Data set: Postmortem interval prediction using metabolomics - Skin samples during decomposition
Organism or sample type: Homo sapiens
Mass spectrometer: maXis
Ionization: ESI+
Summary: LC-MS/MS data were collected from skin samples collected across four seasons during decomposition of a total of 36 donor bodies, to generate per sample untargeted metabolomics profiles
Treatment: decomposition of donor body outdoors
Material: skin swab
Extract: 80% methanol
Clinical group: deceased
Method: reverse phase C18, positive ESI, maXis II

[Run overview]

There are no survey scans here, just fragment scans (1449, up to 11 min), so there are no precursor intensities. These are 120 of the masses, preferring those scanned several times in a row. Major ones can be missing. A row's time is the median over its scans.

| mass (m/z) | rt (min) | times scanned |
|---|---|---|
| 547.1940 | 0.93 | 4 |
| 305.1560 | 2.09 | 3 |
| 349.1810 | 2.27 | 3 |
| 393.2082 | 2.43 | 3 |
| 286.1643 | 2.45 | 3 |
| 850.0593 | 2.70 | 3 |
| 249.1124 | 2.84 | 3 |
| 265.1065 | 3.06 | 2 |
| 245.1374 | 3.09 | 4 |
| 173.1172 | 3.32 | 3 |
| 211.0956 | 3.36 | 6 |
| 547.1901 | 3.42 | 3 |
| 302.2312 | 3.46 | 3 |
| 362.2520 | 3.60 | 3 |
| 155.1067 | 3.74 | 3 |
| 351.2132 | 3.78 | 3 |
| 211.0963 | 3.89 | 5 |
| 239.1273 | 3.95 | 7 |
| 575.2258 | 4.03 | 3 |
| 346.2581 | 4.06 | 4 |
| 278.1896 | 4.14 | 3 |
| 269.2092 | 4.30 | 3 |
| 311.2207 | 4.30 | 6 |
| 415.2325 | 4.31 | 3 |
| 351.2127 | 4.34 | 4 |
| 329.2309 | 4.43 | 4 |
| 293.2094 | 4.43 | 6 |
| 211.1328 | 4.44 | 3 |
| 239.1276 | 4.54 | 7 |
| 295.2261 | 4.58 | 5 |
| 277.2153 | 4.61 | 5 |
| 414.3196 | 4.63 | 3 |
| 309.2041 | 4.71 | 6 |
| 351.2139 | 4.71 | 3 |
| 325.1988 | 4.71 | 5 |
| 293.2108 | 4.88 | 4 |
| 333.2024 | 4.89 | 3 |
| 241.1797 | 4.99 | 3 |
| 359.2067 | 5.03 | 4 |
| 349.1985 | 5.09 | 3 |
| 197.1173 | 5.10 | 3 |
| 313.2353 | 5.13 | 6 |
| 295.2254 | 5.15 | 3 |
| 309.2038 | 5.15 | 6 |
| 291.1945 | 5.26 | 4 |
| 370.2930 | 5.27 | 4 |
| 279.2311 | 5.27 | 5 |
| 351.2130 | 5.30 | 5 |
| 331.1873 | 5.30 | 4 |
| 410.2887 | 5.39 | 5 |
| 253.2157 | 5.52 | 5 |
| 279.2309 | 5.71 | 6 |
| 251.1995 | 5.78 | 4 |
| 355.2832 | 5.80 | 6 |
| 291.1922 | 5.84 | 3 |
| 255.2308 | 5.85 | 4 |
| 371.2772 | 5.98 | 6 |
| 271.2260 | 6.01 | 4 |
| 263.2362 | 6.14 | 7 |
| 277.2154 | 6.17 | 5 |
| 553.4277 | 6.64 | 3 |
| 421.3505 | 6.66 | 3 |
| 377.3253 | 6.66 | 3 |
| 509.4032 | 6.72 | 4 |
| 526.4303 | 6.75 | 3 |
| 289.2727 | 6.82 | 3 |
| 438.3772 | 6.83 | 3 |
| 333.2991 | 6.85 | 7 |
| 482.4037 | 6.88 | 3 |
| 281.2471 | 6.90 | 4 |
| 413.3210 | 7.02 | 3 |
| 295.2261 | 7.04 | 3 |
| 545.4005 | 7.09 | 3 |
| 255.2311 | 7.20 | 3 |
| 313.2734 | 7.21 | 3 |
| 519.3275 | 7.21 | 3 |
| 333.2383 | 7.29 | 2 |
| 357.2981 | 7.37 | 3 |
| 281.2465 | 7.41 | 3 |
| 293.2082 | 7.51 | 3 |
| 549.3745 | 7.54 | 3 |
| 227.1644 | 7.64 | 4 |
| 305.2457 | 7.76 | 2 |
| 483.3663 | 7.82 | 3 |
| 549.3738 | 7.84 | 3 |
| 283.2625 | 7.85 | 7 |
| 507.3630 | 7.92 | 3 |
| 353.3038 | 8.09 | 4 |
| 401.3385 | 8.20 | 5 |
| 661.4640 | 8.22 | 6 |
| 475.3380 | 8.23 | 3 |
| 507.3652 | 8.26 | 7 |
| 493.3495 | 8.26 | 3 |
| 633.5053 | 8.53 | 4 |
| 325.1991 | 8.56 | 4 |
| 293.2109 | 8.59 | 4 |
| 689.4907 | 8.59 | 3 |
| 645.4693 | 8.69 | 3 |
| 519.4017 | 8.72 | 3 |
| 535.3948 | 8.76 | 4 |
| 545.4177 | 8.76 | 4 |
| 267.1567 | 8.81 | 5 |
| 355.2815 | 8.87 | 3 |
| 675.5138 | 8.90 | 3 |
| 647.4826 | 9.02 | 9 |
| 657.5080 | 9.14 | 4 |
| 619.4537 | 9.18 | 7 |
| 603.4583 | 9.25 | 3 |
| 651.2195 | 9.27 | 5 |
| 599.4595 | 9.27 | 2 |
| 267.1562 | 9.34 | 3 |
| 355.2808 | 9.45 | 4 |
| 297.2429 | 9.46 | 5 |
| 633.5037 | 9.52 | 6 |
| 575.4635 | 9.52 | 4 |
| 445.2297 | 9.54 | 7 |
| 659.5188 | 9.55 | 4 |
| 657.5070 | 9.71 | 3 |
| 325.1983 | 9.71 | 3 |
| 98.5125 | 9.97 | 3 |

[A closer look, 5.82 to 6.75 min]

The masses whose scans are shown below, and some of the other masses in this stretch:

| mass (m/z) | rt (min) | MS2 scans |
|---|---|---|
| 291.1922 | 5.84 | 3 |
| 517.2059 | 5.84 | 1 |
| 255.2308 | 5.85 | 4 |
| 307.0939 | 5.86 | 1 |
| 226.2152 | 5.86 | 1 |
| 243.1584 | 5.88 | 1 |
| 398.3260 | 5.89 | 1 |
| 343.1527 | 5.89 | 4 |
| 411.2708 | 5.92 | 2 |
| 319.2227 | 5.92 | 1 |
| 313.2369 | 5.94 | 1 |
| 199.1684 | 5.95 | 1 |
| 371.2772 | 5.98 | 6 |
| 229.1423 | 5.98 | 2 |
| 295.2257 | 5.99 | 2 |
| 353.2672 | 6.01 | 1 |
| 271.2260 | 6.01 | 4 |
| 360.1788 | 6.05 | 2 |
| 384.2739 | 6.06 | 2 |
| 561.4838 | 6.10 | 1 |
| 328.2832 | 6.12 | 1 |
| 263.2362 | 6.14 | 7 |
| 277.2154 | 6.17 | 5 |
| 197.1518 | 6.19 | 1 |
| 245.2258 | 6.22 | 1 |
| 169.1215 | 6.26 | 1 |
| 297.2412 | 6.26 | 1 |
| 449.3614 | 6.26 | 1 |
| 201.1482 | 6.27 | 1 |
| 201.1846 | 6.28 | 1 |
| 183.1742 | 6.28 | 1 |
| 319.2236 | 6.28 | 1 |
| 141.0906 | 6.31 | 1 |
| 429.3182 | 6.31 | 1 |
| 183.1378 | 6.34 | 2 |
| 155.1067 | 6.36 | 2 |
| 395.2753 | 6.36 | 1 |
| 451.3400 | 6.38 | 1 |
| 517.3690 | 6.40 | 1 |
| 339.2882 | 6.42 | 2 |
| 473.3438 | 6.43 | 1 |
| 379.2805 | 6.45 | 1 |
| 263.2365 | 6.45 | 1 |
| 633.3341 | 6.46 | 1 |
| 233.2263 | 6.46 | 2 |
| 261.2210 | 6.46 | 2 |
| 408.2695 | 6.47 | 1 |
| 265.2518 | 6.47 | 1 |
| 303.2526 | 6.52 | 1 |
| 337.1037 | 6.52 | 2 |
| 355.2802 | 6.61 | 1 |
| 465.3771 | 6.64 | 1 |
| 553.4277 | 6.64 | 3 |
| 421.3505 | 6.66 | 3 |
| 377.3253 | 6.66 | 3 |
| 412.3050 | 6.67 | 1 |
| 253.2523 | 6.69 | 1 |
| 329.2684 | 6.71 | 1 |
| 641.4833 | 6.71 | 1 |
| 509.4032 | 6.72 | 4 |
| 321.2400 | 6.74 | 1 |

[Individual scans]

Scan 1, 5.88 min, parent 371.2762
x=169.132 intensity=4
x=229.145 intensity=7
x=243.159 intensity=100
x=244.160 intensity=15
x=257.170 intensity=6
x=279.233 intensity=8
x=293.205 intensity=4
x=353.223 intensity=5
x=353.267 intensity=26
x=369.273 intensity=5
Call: A weak lead: MG 18:2;O, C21H38O5, [M+H]+. A better scan would help confirm this.
Peak assignments: 229.145 = C12H21O4+ | 243.159 = C13H23O4+ | 279.233 = C18H31O2+ | 353.267 = C21H37O4+

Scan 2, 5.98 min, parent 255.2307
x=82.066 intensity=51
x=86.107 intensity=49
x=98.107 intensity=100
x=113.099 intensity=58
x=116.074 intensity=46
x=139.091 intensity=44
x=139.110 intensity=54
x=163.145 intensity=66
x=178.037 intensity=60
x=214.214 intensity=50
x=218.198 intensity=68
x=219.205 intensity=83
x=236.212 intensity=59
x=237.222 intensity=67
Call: Best ion formula, uncertain: C16H31O2+. Some main peaks are unassigned, so the spectrum may be mixed.

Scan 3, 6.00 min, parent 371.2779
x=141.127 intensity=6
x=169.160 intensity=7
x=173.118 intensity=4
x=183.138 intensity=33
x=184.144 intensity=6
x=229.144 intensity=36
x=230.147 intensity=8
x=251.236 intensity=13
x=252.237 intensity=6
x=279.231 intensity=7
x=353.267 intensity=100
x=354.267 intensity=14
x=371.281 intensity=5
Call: A weak lead: MG 18:2;O, C21H38O5, [M+H]+.
Peak assignments: 141.127 = C9H17O+ | 169.160 = C11H21O+ | 173.118 = C9H17O3+ | 183.138 = C11H19O2+ | 229.144 = C12H21O4+ | 251.236 = C17H31O+ | 279.231 = C18H31O2+ | 353.267 = C21H37O4+ | 371.281 = C21H39O5+ precursor

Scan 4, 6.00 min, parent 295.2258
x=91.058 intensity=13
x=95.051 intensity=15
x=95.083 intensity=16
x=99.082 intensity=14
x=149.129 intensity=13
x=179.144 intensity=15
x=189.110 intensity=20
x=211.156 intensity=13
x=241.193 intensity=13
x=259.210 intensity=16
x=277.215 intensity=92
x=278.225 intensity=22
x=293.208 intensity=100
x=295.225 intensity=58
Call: Composition C18H31O3+; not identified further.

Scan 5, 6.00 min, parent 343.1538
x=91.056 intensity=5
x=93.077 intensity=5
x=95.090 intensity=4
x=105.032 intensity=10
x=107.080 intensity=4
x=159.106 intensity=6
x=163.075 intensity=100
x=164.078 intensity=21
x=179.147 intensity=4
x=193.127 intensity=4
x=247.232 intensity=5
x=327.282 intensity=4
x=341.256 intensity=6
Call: [M+H]+ of C20H22O5, probably Di(propylene glycol) dibenzoate, CC(COCC(C)OC(=O)c1ccccc1)OC(=O)c1ccccc1.
Peak assignments: 91.056 = C7H7+ | 105.032 = C7H5O+ benzoyl | 163.075 = C10H11O2+
Structure candidates for C20H22O5 [M+H]+, most likely first: Di(propylene glycol) dibenzoate, CC(COCC(C)OC(=O)c1ccccc1)OC(=O)c1ccccc1, p=0.83 | 2-(2-benzoyloxypropoxy)propyl benzoate, CC(COC(=O)c1ccccc1)OCC(C)OC(=O)c1ccccc1, p=0.04 | something else, p=0.13

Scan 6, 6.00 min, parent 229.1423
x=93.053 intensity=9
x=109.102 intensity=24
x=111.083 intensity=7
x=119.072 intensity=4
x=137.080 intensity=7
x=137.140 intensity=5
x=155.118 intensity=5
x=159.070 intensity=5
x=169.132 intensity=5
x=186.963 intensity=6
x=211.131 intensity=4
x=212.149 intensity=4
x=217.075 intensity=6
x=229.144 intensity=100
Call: Best ion formula, uncertain: C12H21O4+. This spectrum alone may not be enough to confirm it.

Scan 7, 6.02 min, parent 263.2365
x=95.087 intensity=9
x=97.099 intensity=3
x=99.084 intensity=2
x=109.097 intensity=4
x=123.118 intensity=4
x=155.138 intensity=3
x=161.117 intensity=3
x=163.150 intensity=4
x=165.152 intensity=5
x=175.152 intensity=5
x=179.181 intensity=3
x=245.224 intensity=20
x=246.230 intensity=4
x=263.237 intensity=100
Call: Composition C18H31O+; not identified further.

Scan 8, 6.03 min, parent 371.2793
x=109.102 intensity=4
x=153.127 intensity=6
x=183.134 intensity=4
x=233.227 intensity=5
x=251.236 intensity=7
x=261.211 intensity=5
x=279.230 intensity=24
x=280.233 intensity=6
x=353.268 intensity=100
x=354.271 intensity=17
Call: A weak lead: MG 18:2;O, C21H38O5, [M+H]+.
Peak assignments: 109.102 = C8H13+ | 153.127 = C10H17O+ | 233.227 = C17H29+ | 251.236 = C17H31O+ | 279.230 = C18H31O2+ | 353.268 = C21H37O4+

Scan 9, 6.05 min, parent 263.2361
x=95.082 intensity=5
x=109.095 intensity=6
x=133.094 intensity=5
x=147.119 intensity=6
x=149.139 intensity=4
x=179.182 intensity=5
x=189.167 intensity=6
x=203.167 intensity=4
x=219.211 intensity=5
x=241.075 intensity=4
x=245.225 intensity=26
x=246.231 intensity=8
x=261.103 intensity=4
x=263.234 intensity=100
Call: Best ion formula, uncertain: C18H31O+.

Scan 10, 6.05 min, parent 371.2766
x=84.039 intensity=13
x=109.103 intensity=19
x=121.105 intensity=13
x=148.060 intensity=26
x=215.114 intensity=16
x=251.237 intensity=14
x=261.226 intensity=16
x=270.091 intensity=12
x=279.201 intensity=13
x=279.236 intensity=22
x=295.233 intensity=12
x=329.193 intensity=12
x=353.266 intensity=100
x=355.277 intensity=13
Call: Best ion formula, uncertain: C21H39O5+. A better scan would help confirm this. Some main peaks are unassigned, so the spectrum may be mixed.

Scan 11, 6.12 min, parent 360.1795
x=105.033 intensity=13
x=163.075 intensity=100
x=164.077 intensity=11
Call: Tentatively Di(propylene glycol) dibenzoate, CC(COCC(C)OC(=O)c1ccccc1)OC(=O)c1ccccc1 (C20H22O5, [M+NH4]+). Likely class: Benzene and substituted derivatives.
Peak assignments: 105.033 = C7H5O+ | 163.075 = C10H11O2+
Structure candidates for C20H22O5 [M+NH4]+, most likely first: Di(propylene glycol) dibenzoate, CC(COCC(C)OC(=O)c1ccccc1)OC(=O)c1ccccc1, p=0.63 | 2-(2-benzoyloxypropoxy)propyl benzoate, CC(COC(=O)c1ccccc1)OCC(C)OC(=O)c1ccccc1, p=0.14 | 2-(1-benzoyloxypropan-2-yloxy)propyl benzoate, CC(COC(=O)c1ccccc1)OC(C)COC(=O)c1ccccc1, p=0.06 | 3-(3-benzoyloxypropoxy)propyl benzoate, O=C(OCCCOCCCOC(=O)c1ccccc1)c1ccccc1, p=0.04 | something else, p=0.13

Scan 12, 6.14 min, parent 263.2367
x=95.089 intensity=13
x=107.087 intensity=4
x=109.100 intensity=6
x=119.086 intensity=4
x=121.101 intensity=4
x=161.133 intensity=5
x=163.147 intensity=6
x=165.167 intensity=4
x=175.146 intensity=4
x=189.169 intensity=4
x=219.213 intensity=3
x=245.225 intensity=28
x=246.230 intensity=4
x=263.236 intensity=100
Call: Likely formula C18H32O2 ([M+H-H2O]+, ion C18H31O+).
Peak assignments: 107.087 = C8H11+ | 109.100 = C8H13+ | 119.086 = C9H11+ | 121.101 = C9H13+ | 161.133 = C12H17+ | 163.147 = C12H19+ | 219.213 = C16H27+ | 245.225 = C18H29+ | 263.236 = C18H31O+ precursor

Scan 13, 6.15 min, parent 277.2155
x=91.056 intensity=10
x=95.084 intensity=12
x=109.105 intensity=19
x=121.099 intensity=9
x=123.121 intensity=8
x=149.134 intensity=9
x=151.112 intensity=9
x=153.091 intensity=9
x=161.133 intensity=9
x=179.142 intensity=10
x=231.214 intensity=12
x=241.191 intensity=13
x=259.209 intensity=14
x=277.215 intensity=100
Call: Best ion formula, uncertain: C18H29O2+.

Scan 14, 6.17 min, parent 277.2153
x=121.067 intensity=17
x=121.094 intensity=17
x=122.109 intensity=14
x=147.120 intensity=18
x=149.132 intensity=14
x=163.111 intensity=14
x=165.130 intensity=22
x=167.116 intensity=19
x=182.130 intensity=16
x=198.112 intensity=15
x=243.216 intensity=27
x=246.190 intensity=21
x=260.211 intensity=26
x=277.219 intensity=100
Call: Composition C18H29O2+; not identified further. A better scan would help confirm this. Some main peaks are unassigned, so the spectrum may be mixed.

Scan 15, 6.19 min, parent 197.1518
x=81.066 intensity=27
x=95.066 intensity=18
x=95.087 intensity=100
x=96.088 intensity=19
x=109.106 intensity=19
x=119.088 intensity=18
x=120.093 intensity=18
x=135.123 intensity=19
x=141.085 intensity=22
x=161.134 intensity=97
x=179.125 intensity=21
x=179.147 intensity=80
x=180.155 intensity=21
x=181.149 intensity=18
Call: Unknown.

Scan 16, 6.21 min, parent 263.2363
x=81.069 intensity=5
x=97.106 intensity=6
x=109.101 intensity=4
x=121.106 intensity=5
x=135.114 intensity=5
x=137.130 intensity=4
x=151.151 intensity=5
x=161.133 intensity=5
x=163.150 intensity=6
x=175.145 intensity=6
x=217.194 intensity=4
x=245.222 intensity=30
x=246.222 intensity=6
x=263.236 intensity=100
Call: Composition C18H31O+; not identified further.

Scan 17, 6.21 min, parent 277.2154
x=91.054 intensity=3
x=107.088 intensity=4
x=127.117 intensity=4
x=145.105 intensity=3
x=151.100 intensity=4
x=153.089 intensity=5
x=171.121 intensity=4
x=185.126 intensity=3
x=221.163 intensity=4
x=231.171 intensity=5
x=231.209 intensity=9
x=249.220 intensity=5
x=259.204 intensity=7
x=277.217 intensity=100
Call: Composition C18H29O2+; not identified further.

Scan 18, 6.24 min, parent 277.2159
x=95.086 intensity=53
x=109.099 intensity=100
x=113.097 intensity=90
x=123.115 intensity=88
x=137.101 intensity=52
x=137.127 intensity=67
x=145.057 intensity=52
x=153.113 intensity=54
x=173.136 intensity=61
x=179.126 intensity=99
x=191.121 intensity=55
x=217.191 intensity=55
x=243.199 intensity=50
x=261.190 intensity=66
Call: Fragments with one fitting formula: 95.086 C7H11+.

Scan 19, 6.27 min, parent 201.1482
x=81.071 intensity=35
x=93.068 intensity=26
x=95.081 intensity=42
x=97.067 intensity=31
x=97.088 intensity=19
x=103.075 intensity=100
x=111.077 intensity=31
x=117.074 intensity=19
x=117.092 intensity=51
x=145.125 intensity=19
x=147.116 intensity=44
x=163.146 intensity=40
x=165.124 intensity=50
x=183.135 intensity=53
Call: Best ion formula, uncertain: C11H21O3+.

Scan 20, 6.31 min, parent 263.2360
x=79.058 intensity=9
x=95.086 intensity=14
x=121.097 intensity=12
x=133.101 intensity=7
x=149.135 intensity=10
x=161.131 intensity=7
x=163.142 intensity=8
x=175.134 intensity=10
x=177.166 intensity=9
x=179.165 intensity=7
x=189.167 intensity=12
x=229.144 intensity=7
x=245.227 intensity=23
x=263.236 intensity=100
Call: Composition C18H31O+; not identified further.

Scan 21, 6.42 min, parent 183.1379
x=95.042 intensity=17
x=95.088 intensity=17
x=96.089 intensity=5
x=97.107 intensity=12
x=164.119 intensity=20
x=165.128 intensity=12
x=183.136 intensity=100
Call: Best ion formula, uncertain: C11H19O2+.

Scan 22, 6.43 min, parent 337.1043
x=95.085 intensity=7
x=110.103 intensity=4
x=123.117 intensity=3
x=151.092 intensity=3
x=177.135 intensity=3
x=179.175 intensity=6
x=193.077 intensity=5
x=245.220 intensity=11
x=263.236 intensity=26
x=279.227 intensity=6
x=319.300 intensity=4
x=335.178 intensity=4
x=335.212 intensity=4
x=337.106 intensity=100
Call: Best ion formula, uncertain: C18H18NaO5+. This ion alone may not settle the call.

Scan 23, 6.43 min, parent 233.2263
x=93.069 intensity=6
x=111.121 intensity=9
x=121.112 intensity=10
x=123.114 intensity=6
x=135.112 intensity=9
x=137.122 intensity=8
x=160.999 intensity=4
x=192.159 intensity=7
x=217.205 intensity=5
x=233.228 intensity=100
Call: Composition C17H29+; not identified further. A better scan would help confirm this.

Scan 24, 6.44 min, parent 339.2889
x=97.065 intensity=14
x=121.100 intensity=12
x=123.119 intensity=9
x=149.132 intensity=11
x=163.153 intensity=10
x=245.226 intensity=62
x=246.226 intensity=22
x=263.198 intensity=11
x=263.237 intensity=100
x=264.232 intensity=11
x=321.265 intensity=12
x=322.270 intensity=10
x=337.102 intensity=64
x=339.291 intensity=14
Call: A weak lead: FA 18:2 ester of propylene glycol, C21H38O3, [M+H]+. A better scan would help confirm this.
Peak assignments: 97.065 = C6H9O+ | 121.100 = C9H13+ | 149.132 = C11H17+ | 245.226 = C18H29+ | 263.237 = C18H31O+ | 339.291 = C21H39O3+ precursor

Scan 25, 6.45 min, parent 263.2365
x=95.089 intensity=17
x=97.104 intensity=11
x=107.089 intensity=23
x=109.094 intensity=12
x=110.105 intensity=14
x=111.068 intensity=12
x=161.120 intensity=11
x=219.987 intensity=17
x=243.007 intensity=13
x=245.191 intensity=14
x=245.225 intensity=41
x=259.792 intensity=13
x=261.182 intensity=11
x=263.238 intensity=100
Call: Best ion formula, uncertain: C18H31O+.

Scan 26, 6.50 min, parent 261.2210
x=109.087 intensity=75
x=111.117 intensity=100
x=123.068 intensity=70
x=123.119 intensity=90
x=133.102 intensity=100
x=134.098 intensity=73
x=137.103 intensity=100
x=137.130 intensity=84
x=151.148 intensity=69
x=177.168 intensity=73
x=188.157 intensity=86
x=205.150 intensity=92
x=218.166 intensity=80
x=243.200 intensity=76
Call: Best ion formula, uncertain: C18H29O+. A better scan would help confirm this.

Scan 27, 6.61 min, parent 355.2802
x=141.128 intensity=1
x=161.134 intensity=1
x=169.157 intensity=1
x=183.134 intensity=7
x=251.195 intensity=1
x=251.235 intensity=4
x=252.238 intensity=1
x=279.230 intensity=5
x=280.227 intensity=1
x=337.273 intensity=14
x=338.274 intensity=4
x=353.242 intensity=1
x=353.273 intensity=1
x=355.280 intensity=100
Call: Losses from the precursor: H2O to 337.273.

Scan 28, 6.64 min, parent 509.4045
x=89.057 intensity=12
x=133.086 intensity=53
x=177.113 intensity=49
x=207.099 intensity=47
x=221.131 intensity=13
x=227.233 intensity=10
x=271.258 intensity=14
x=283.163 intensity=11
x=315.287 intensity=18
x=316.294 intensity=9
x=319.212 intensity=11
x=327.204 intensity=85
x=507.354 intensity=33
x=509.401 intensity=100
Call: Best ion formula, uncertain: C27H57O8+. A better scan would help confirm this.
Peak assignments: 207.099 = C12H15O3+ | 315.287 = C19H39O3+ | 327.204 = C14H31O8+ | 509.401 = C27H57O8+ precursor

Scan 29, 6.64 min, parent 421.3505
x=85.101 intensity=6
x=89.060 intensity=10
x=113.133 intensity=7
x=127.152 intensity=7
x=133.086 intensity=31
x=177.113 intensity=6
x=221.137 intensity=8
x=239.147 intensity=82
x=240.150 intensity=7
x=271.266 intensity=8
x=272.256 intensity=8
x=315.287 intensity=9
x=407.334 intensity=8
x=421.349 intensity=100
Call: Best ion formula, uncertain: C23H49O6+. Possibly formed in the source.
Peak assignments: 85.101 = C6H13+ | 113.133 = C8H17+ | 239.147 = C10H23O6+ | 271.266 = C17H35O2+ | 315.287 = C19H39O3+ | 407.334 = C22H47O6+ | 421.349 = C23H49O6+ precursor

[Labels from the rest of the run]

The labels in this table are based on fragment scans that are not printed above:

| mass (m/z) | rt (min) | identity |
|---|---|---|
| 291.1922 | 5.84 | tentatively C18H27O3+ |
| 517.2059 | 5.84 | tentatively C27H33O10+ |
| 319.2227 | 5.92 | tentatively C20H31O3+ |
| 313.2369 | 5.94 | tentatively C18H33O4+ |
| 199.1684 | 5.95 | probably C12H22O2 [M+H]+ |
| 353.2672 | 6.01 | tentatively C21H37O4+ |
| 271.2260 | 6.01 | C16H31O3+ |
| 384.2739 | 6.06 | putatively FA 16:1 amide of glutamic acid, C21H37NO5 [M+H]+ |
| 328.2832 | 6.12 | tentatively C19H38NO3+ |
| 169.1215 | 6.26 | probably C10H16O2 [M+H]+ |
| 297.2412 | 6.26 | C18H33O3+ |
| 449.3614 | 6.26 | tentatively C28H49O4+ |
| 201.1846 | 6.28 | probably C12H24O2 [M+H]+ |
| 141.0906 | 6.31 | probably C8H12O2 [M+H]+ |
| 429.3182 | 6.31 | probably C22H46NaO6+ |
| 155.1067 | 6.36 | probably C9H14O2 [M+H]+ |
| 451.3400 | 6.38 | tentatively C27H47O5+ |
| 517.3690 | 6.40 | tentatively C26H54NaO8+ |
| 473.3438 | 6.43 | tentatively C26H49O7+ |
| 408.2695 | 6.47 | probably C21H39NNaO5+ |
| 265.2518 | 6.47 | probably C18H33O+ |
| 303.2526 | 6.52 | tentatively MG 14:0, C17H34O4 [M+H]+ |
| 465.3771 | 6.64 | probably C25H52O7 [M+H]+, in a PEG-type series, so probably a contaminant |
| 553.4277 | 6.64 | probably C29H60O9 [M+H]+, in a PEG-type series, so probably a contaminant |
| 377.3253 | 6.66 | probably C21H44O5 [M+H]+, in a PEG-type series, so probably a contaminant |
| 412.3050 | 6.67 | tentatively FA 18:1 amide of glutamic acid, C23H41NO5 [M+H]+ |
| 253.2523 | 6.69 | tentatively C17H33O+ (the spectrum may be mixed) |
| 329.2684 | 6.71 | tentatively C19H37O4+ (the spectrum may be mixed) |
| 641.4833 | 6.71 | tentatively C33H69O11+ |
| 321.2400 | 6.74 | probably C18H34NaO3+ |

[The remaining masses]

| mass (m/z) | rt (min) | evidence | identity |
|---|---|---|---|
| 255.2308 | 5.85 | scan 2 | tentatively C16H31O2+ (the spectrum may be mixed) |
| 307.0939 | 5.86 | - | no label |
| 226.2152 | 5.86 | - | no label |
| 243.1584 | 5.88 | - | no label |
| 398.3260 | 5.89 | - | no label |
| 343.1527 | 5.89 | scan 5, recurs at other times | likely Di(propylene glycol) dibenzoate, C20H22O5 [M+H]+, usually a lab contaminant (perhaps background, or a peak's tail) |
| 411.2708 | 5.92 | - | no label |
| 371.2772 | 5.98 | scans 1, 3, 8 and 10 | tentatively MG 18:2;O, C21H38O5 [M+H]+ |
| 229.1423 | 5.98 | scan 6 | tentatively C12H21O4+ |
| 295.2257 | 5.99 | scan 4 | probably C18H31O3+ |
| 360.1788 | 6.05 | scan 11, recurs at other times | tentatively Di(propylene glycol) dibenzoate, C20H22O5 [M+NH4]+, usually a lab contaminant (perhaps background, or a peak's tail) |
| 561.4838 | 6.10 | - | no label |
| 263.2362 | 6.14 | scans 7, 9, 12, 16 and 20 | probably C18H32O2 [M+H-H2O]+ |
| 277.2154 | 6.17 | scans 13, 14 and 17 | tentatively C18H29O2+ |
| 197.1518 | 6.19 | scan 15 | no label |
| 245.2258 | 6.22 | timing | probably [M+H-2H2O]+ of the molecule that gives 263.2362 (C18H32O2) |
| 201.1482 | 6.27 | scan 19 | tentatively C11H21O3+ |
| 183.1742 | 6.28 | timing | probably [M+H-H2O]+ of the molecule that gives 201.1846 (C12H24O2) |
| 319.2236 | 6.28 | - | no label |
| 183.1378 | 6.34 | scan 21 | tentatively C11H19O2+ |
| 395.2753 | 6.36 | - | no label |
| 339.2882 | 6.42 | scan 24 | tentatively FA 18:2 ester of propylene glycol, C21H38O3 [M+H]+ |
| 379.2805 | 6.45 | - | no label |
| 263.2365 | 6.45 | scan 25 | tentatively C18H31O+ |
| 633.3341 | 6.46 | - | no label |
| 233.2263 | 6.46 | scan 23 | probably C17H29+ |
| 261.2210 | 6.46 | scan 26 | tentatively C18H29O+ |
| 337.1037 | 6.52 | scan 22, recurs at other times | tentatively C18H18NaO5+ (perhaps background, or a peak's tail) |
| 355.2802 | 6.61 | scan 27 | no label |
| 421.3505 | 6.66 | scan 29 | tentatively C23H49O6+, in a PEG-type series, so probably a contaminant |
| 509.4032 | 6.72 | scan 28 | tentatively C27H57O8+, in a PEG-type series, so probably a contaminant |

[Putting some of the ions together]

- At 6.14 min, 2 masses probably come from one molecule, C18H32O2: 263.2362 [M+H-H2O]+ and 245.2258 [M+H-2H2O]+.
- At 6.28 min, 2 masses probably come from one molecule, C12H24O2: 201.1846 [M+H]+ and 183.1742 [M+H-H2O]+.